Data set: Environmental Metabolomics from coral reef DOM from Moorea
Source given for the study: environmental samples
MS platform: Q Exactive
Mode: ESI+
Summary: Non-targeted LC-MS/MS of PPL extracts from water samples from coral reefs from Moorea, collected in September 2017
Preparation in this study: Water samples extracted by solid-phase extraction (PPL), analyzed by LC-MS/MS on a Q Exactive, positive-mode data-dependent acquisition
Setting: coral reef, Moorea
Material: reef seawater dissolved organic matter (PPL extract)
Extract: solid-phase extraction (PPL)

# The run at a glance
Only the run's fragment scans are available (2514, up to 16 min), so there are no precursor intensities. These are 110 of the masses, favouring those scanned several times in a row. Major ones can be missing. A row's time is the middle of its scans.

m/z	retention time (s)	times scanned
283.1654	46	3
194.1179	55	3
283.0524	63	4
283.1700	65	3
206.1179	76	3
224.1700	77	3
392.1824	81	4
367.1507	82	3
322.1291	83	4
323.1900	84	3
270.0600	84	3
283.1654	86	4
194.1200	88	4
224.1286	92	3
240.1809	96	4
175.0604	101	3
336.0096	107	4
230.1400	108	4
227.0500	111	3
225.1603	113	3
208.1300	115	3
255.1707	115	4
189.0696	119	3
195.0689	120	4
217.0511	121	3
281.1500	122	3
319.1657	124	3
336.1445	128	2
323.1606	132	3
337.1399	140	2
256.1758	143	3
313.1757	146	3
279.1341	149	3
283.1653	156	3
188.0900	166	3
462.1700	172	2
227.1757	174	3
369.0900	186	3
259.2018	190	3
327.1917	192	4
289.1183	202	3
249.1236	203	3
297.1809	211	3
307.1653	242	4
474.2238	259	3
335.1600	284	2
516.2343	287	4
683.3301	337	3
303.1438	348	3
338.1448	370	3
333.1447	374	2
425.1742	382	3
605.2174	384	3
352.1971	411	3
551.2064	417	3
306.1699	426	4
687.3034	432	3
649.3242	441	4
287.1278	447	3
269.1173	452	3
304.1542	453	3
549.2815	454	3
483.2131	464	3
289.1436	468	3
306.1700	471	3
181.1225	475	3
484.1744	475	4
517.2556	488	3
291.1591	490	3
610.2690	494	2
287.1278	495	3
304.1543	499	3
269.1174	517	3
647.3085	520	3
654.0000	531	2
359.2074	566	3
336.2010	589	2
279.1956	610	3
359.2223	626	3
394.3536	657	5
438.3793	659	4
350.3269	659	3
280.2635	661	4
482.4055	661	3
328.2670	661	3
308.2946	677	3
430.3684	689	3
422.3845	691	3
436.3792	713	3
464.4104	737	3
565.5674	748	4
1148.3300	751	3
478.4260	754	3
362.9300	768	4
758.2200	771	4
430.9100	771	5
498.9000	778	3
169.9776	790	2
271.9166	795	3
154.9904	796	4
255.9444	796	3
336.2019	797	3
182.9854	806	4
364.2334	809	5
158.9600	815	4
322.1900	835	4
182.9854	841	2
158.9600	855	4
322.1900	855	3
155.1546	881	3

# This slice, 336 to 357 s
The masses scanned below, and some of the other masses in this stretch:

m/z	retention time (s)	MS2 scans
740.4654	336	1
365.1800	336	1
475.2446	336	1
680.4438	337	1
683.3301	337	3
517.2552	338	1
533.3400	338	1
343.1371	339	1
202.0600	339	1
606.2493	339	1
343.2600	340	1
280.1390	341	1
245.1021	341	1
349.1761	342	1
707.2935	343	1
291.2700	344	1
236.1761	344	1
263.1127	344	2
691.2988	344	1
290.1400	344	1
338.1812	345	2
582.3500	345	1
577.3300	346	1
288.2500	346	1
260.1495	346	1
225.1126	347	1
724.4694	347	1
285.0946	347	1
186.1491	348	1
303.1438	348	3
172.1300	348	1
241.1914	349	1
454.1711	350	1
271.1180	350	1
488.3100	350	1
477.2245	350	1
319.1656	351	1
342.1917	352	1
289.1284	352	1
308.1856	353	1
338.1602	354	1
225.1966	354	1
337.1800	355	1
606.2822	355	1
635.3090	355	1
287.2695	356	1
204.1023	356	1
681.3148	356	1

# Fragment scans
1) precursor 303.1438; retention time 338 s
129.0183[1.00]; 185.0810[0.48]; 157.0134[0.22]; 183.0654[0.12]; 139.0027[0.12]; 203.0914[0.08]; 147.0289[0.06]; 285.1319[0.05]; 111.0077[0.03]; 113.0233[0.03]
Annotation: The ion is C14H23O7+.
Assigned peaks: 203.0914: C9H15O5+; 185.0810: C9H13O4+; 183.0654: C9H11O4+; 157.0134: C6H5O5+; 147.0289: C5H7O5+; 129.0183: C5H5O4+

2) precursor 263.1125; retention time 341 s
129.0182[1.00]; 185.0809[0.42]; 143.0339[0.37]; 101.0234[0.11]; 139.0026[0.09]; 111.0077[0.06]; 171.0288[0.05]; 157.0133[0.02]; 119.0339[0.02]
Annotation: Ion C11H19O7+, likely [M+H]+ of C11H18O7; structure open.
Assigned peaks: 185.0809: C9H13O4+ (C2H6O3 lost); 143.0339: C6H7O4+; 129.0182: C5H5O4+; 111.0077: C5H3O3+; 101.0234: C4H5O3+
Chance of each structure for C11H18O7 [M+H]+: CCCCOC(=O)CC(O)(CC(=O)OC)C(=O)O (in silico) (5%); CCCCOC(=O)CC(O)(CC(=O)O)C(=O)OC (in silico) (4%); CCCOC(=O)CC(O)(CC(=O)OC)C(=O)OC (3%); something else (88%)

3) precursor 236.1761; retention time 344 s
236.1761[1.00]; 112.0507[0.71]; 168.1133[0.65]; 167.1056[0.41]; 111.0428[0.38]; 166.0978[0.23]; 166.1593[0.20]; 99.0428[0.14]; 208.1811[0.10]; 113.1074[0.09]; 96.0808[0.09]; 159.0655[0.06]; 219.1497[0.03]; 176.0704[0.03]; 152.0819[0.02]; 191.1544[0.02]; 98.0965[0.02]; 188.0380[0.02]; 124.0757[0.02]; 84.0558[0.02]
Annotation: Ion C13H22N3O+, likely [M+H]+ of C13H21N3O; structure open.
Assigned peaks: 236.1761: C13H22N3O+ (precursor); 219.1497: C13H19N2O+ (NH3 lost); 208.1811: C12H22N3+ (CO lost); 168.1133: C8H14N3O+ (C5H8 lost); 167.1056: C8H13N3O+•; 166.1593: C11H20N+ (C2H2N2O lost); 166.0978: C8H12N3O+ (C5H10 lost); 113.1074: C6H13N2+; 112.0507: C4H6N3O+; 111.0428: C4H5N3O+•; 96.0808: C6H10N+

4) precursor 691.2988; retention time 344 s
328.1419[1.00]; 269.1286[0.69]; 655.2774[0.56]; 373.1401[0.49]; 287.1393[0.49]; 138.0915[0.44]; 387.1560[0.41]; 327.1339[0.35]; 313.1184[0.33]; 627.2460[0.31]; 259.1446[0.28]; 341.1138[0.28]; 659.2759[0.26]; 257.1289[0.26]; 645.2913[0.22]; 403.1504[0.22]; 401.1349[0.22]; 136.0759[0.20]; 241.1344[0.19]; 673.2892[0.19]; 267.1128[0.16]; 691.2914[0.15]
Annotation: Precursor loses H2O to 673.2892, 2 H2O to 655.2774. Low-mass fragments fit 138.0915 C8H12NO+, 136.0759 C8H10NO+. Tentative formulas, best first: C36H43N4O10+, score 0.32. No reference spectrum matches.

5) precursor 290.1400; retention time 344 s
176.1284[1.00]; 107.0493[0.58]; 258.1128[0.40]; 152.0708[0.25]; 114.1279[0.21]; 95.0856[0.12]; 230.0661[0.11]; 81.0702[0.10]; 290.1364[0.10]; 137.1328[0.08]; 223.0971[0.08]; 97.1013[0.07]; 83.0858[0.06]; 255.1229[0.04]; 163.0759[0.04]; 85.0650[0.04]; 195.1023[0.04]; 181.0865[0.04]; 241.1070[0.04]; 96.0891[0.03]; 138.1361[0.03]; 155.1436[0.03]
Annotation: Precursor loses CH4O to 258.1128. Low-mass fragments fit 152.0708 C8H10NO2+, 137.1328 C10H17+, 107.0493 C7H7O+, 97.1013 C7H13+, 95.0856 C7H11+, 83.0858 C6H11+, 81.0702 C6H9+. Tentative formulas, best first: C16H20NO4+, score 0.21. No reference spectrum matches.

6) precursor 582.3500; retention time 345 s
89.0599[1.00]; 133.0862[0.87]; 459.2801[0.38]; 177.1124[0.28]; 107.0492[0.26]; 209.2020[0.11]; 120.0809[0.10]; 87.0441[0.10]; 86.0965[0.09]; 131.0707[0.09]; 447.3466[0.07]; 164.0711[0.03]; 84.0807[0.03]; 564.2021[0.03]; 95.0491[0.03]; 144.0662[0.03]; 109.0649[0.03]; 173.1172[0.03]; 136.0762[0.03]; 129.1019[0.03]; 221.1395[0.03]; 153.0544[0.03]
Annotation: Low-mass fragments fit 133.0862 C6H13O3+, 131.0707 C6H11O3+, 120.0809 C8H10N+, 107.0492 C7H7O+, 89.0599 C4H9O2+, 87.0441 C4H7O2+, 86.0965 C5H12N+. Formula: undetermined. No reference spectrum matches.

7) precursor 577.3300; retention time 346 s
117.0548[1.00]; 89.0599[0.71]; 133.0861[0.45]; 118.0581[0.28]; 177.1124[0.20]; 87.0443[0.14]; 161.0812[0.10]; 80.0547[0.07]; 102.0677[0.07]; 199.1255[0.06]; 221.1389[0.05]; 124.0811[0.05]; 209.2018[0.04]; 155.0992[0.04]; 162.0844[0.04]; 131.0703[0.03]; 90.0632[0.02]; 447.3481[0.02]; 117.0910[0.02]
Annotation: Low-mass fragments fit 161.0812 C7H13O4+, 133.0861 C6H13O3+, 117.0548 C5H9O3+, 89.0599 C4H9O2+, 87.0443 C4H7O2+. Formula: undetermined. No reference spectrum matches.

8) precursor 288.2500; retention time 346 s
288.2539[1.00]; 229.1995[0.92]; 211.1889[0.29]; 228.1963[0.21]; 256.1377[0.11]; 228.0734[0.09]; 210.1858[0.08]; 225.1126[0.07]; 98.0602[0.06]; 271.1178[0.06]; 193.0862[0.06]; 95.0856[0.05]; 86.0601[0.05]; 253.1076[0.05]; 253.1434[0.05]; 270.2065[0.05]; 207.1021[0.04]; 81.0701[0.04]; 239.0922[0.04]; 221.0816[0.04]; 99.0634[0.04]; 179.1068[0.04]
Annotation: Low-mass fragments fit 86.0601 C4H8NO+. Formula: undetermined. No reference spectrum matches.

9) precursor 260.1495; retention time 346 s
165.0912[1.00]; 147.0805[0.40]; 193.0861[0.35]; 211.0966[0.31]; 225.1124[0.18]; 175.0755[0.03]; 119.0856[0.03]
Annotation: The ion is C12H22NO5+.
Assigned peaks: 225.1124: C12H17O4+ (H2O + NH3 lost); 211.0966: C11H15O4+; 193.0861: C11H13O3+; 165.0912: C10H13O2+; 147.0805: C10H11O+

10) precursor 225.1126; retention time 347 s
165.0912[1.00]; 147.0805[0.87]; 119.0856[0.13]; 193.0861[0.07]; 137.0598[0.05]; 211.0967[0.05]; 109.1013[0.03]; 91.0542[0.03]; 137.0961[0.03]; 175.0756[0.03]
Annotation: The ion is C12H17O4+.
Assigned peaks: 211.0967: C11H15O4+ (CH2 lost); 193.0861: C11H13O3+ (CH4O lost); 165.0912: C10H13O2+ (C2H4O2 lost); 147.0805: C10H11O+ (C2H6O3 lost); 137.0598: C8H9O2+ (C4H8O2 lost); 119.0856: C9H11+

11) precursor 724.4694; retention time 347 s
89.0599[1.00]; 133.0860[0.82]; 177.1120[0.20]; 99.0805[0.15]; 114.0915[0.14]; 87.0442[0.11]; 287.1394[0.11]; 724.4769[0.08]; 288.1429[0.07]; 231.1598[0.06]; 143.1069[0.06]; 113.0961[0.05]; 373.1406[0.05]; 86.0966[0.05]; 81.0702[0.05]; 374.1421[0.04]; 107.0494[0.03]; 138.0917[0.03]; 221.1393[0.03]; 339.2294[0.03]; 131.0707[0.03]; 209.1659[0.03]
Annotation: Ion C32H70NO16+, likely [M+NH4]+ of C32H66O16; structure open.
Assigned peaks: 724.4769: C32H70NO16+ (precursor); 231.1598: C12H23O4+; 177.1120: C8H17O4+; 143.1069: C8H15O2+; 133.0860: C6H13O3+; 113.0961: C7H13O+; 99.0805: C6H11O+; 89.0599: C4H9O2+; 87.0442: C4H7O2+; 81.0702: C6H9+

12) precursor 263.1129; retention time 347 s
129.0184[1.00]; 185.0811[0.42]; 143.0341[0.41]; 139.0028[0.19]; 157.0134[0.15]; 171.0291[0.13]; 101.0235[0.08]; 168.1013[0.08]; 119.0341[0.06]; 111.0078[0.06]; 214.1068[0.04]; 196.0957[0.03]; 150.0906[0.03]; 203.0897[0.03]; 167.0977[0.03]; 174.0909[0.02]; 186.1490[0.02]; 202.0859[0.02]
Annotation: Ion C11H19O7+, likely [M+H]+ of C11H18O7; structure open.
Assigned peaks: 185.0811: C9H13O4+ (C2H6O3 lost); 143.0341: C6H7O4+; 129.0184: C5H5O4+; 119.0341: C4H7O4+; 111.0078: C5H3O3+; 101.0235: C4H5O3+
Chance of each structure for C11H18O7 [M+H]+: CCCCOC(=O)CC(O)(CC(=O)OC)C(=O)O (in silico) (5%); CCCCOC(=O)CC(O)(CC(=O)O)C(=O)OC (in silico) (4%); CCCOC(=O)CC(O)(CC(=O)OC)C(=O)OC (3%); something else (88%)

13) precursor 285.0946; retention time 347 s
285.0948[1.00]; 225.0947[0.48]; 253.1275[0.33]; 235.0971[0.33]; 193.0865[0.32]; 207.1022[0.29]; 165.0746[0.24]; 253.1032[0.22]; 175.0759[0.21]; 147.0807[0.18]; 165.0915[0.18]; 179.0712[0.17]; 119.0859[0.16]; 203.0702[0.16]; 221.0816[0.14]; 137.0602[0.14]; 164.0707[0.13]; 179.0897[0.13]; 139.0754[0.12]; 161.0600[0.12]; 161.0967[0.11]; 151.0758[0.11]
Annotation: Elutes with scan 2, and the two masses fit one molecule, C11H18O7, as [M+H]+ there and [M+Na]+ here. So this ion is probably C11H18NaO7+.

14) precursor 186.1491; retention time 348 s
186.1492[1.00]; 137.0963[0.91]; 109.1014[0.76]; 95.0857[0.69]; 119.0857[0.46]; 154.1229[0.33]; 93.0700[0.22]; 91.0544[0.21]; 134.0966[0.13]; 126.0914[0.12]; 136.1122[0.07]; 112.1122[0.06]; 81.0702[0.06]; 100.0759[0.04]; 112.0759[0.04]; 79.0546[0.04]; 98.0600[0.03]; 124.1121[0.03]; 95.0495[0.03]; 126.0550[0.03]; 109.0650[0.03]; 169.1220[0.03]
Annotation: The ion is C10H20NO2+.
Assigned peaks: 186.1492: C10H20NO2+ (precursor); 154.1229: C9H16NO+ (CH4O lost); 137.0963: C9H13O+; 136.1122: C9H14N+; 134.0966: C9H12N+; 126.0914: C7H12NO+ (C3H8O lost); 119.0857: C9H11+; 112.1122: C7H14N+ (C3H6O2 lost); 112.0759: C6H10NO+ (C4H10O lost); 109.1014: C8H13+ (C2H7NO2 lost); 100.0759: C5H10NO+ (C5H10O lost); 95.0857: C7H11+ (C3H9NO2 lost); 93.0700: C7H9+; 91.0544: C7H7+; 81.0702: C6H9+

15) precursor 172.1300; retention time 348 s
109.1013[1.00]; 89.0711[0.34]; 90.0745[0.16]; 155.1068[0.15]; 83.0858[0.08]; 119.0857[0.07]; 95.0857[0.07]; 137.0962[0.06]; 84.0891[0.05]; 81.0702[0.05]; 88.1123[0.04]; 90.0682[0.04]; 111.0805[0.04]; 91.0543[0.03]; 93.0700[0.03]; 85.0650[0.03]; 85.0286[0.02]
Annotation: Formula: undetermined. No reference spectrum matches.

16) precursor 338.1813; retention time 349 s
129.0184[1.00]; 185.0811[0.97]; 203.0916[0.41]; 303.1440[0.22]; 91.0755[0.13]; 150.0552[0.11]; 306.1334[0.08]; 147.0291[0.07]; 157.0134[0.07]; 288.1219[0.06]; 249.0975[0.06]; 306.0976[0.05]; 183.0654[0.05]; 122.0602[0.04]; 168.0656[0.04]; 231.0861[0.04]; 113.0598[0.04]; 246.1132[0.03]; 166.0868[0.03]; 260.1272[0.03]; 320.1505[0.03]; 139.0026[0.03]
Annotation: Ion C14H28NO8+, likely [M+NH4]+ of C14H24O8; structure open.
Assigned peaks: 303.1440: C14H23O7+ (H2O + NH3 lost); 249.0975: C10H17O7+ (C4H11NO lost); 203.0916: C9H15O5+; 185.0811: C9H13O4+; 183.0654: C9H11O4+; 168.0656: C8H10NO3+; 157.0134: C6H5O5+; 150.0552: C8H8NO2+; 147.0291: C5H7O5+; 129.0184: C5H5O4+; 91.0755: C4H11O2+

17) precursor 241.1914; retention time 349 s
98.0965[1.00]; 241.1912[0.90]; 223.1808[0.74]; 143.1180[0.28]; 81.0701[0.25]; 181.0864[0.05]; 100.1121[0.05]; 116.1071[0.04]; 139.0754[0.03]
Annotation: The ion is C13H25N2O2+.
Assigned peaks: 241.1912: C13H25N2O2+ (precursor); 223.1808: C13H23N2O+ (H2O lost); 143.1180: C7H15N2O+ (C6H10O lost); 100.1121: C6H14N+; 98.0965: C6H12N+; 81.0701: C6H9+

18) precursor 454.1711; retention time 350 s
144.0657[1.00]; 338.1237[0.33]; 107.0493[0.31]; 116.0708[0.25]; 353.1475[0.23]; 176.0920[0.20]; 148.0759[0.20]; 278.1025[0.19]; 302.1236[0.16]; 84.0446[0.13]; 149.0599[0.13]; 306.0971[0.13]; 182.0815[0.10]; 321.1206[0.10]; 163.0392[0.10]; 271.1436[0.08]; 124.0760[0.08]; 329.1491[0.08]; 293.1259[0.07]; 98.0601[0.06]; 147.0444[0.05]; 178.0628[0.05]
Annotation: The ion is C21H28NO10+.
Assigned peaks: 353.1475: C17H23NO7+•; 338.1237: C16H20NO7+; 321.1206: C16H19NO6+•; 306.0971: C15H16NO6+; 302.1236: C13H20NO7+; 278.1025: C14H16NO5+; 182.0815: C9H12NO3+; 176.0920: C7H14NO4+; 163.0392: C9H7O3+; 149.0599: C9H9O2+; 148.0759: C9H10NO+; 147.0444: C9H7O2+; 144.0657: C6H10NO3+; 124.0760: C7H10NO+; 116.0708: C5H10NO2+; 107.0493: C7H7O+; 98.0601: C5H8NO+; 84.0446: C4H6NO+

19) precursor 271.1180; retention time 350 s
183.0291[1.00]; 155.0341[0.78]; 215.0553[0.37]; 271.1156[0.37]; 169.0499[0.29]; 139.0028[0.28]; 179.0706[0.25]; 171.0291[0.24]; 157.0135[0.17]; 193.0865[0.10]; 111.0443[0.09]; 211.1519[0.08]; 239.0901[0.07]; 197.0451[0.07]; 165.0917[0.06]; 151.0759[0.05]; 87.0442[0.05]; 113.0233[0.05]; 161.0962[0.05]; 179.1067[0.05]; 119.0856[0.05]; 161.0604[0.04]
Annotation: The ion is C13H19O6+.
Assigned peaks: 271.1156: C13H19O6+ (precursor); 215.0553: C9H11O6+ (C4H8 lost); 197.0451: C9H9O5+ (C4H10O lost); 193.0865: C11H13O3+ (C2H6O3 lost); 183.0291: C8H7O5+ (C5H12O lost); 179.1067: C11H15O2+ (C2H4O4 lost); 179.0706: C10H11O3+ (C3H8O3 lost); 171.0291: C7H7O5+; 169.0499: C8H9O4+; 165.0917: C10H13O2+; 161.0962: C11H13O+; 161.0604: C10H9O2+; 157.0135: C6H5O5+; 155.0341: C7H7O4+; 151.0759: C9H11O2+; 119.0856: C9H11+; 113.0233: C5H5O3+; 111.0443: C6H7O2+; 87.0442: C4H7O2+

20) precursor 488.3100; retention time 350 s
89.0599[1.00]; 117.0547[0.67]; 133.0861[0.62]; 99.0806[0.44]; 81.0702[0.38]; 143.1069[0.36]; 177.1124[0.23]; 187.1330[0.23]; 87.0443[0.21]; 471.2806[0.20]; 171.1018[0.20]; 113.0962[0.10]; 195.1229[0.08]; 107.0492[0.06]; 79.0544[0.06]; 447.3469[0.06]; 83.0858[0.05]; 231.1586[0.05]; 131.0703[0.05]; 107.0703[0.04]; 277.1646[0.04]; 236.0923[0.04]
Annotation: Ion C21H46NO11+, likely [M+NH4]+ of C21H42O11; structure open.
Assigned peaks: 471.2806: C21H43O11+ (NH3 lost); 236.0923: C12H14NO4+; 231.1586: C12H23O4+; 195.1229: C8H19O5+; 187.1330: C10H19O3+; 177.1124: C8H17O4+; 171.1018: C9H15O3+; 143.1069: C8H15O2+; 133.0861: C6H13O3+; 131.0703: C6H11O3+; 117.0547: C5H9O3+; 113.0962: C7H13O+; 107.0703: C4H11O3+; 107.0492: C7H7O+; 99.0806: C6H11O+; 89.0599: C4H9O2+; 87.0443: C4H7O2+; 83.0858: C6H11+; 81.0702: C6H9+; 79.0544: C6H7+

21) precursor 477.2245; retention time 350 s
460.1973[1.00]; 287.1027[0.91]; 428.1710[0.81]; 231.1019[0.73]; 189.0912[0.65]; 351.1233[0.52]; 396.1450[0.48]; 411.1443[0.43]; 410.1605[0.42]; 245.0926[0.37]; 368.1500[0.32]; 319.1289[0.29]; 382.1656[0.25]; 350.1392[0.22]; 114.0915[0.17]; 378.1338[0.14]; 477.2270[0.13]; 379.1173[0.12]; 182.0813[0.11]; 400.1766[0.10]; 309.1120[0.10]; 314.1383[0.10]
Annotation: Precursor loses NH3 to 460.1973. Tentative formulas, best first: C24H33N2O8+, score 0.55; C19H38N2NaO8S+, score 0.18. If C24H33N2O8+: fragments: 460.1973 C24H30NO8+, 428.1710 C23H26NO7+, 410.1605 C23H24NO6+, 400.1766 C22H26NO6+, 396.1450 C22H22NO6+, 382.1656 C22H24NO5+, 378.1338 C22H20NO5+, 368.1500 C21H22NO5+, 351.1233 C21H19O5+, 350.1392 C21H20NO4+, 319.1289 C16H19N2O5+, 314.1383 C18H20NO4+, 287.1027 C15H15N2O4+, 245.0926 C13H13N2O3+, 231.1019 C14H15O3+, 189.0912 C12H13O2+, 182.0813 C9H12NO3+, 114.0915 C6H12NO+. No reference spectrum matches.

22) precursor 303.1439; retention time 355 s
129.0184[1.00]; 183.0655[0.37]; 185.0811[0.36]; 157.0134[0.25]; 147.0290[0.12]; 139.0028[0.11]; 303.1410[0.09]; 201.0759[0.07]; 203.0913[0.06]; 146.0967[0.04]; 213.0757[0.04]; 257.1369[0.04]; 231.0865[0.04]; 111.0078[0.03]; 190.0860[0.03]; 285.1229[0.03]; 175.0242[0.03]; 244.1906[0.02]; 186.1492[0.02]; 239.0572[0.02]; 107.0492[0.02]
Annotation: Comes out with scan 16, and together they fit one molecule, C14H24O8, as [M+NH4]+ there and [M+H-H2O]+ here. So this ion is probably C14H23O7+.
Assigned peaks: 303.1410: C14H23O7+ (precursor); 213.0757: C10H13O5+ (C4H10O2 lost); 203.0913: C9H15O5+; 201.0759: C9H13O5+; 185.0811: C9H13O4+; 183.0655: C9H11O4+; 157.0134: C6H5O5+; 147.0290: C5H7O5+; 129.0184: C5H5O4+

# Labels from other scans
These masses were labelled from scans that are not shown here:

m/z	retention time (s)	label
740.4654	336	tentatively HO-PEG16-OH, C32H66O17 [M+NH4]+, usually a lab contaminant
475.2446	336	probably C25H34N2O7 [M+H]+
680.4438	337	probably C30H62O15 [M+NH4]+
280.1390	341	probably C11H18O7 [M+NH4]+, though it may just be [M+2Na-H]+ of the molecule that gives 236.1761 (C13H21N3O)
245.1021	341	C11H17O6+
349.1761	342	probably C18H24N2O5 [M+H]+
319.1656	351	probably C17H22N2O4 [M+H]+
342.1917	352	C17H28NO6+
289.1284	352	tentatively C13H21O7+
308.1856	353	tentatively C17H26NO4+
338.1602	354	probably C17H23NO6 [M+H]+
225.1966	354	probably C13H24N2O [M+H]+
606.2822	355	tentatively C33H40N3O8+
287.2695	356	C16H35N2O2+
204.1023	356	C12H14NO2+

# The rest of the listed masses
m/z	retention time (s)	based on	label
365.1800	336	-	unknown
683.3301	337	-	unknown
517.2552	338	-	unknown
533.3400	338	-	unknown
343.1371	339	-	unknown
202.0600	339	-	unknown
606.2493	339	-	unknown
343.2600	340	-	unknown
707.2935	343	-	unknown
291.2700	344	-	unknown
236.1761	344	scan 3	probably C13H21N3O [M+H]+
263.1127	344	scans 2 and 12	probably C11H18O7 [M+H]+
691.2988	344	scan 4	unknown
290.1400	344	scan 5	unknown
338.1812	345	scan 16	probably C14H24O8 [M+NH4]+
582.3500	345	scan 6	unknown
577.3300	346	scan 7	unknown
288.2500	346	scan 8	unknown
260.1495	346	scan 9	C12H22NO5+
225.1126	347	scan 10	C12H17O4+
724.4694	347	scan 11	probably C32H66O16 [M+NH4]+
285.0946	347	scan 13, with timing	probably [M+Na]+ of the molecule that gives 263.1127 (C11H18O7)
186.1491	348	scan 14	C10H20NO2+
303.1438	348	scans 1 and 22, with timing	probably [M+H-H2O]+ of the molecule that gives 338.1812 (C14H24O8)
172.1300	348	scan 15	unknown
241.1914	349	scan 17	C13H25N2O2+
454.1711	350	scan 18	C21H28NO10+
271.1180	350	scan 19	C13H19O6+
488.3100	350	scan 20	probably C21H42O11 [M+NH4]+
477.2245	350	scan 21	unknown
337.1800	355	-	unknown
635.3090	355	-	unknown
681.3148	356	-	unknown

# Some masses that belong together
- At 344 s, 2 masses probably come from one molecule, C11H18O7: 263.1127 [M+H]+ and 285.0946 [M+Na]+.
- At 345 s, 2 masses probably come from one molecule, C14H24O8: 338.1812 [M+NH4]+ and 303.1438 [M+H-H2O]+.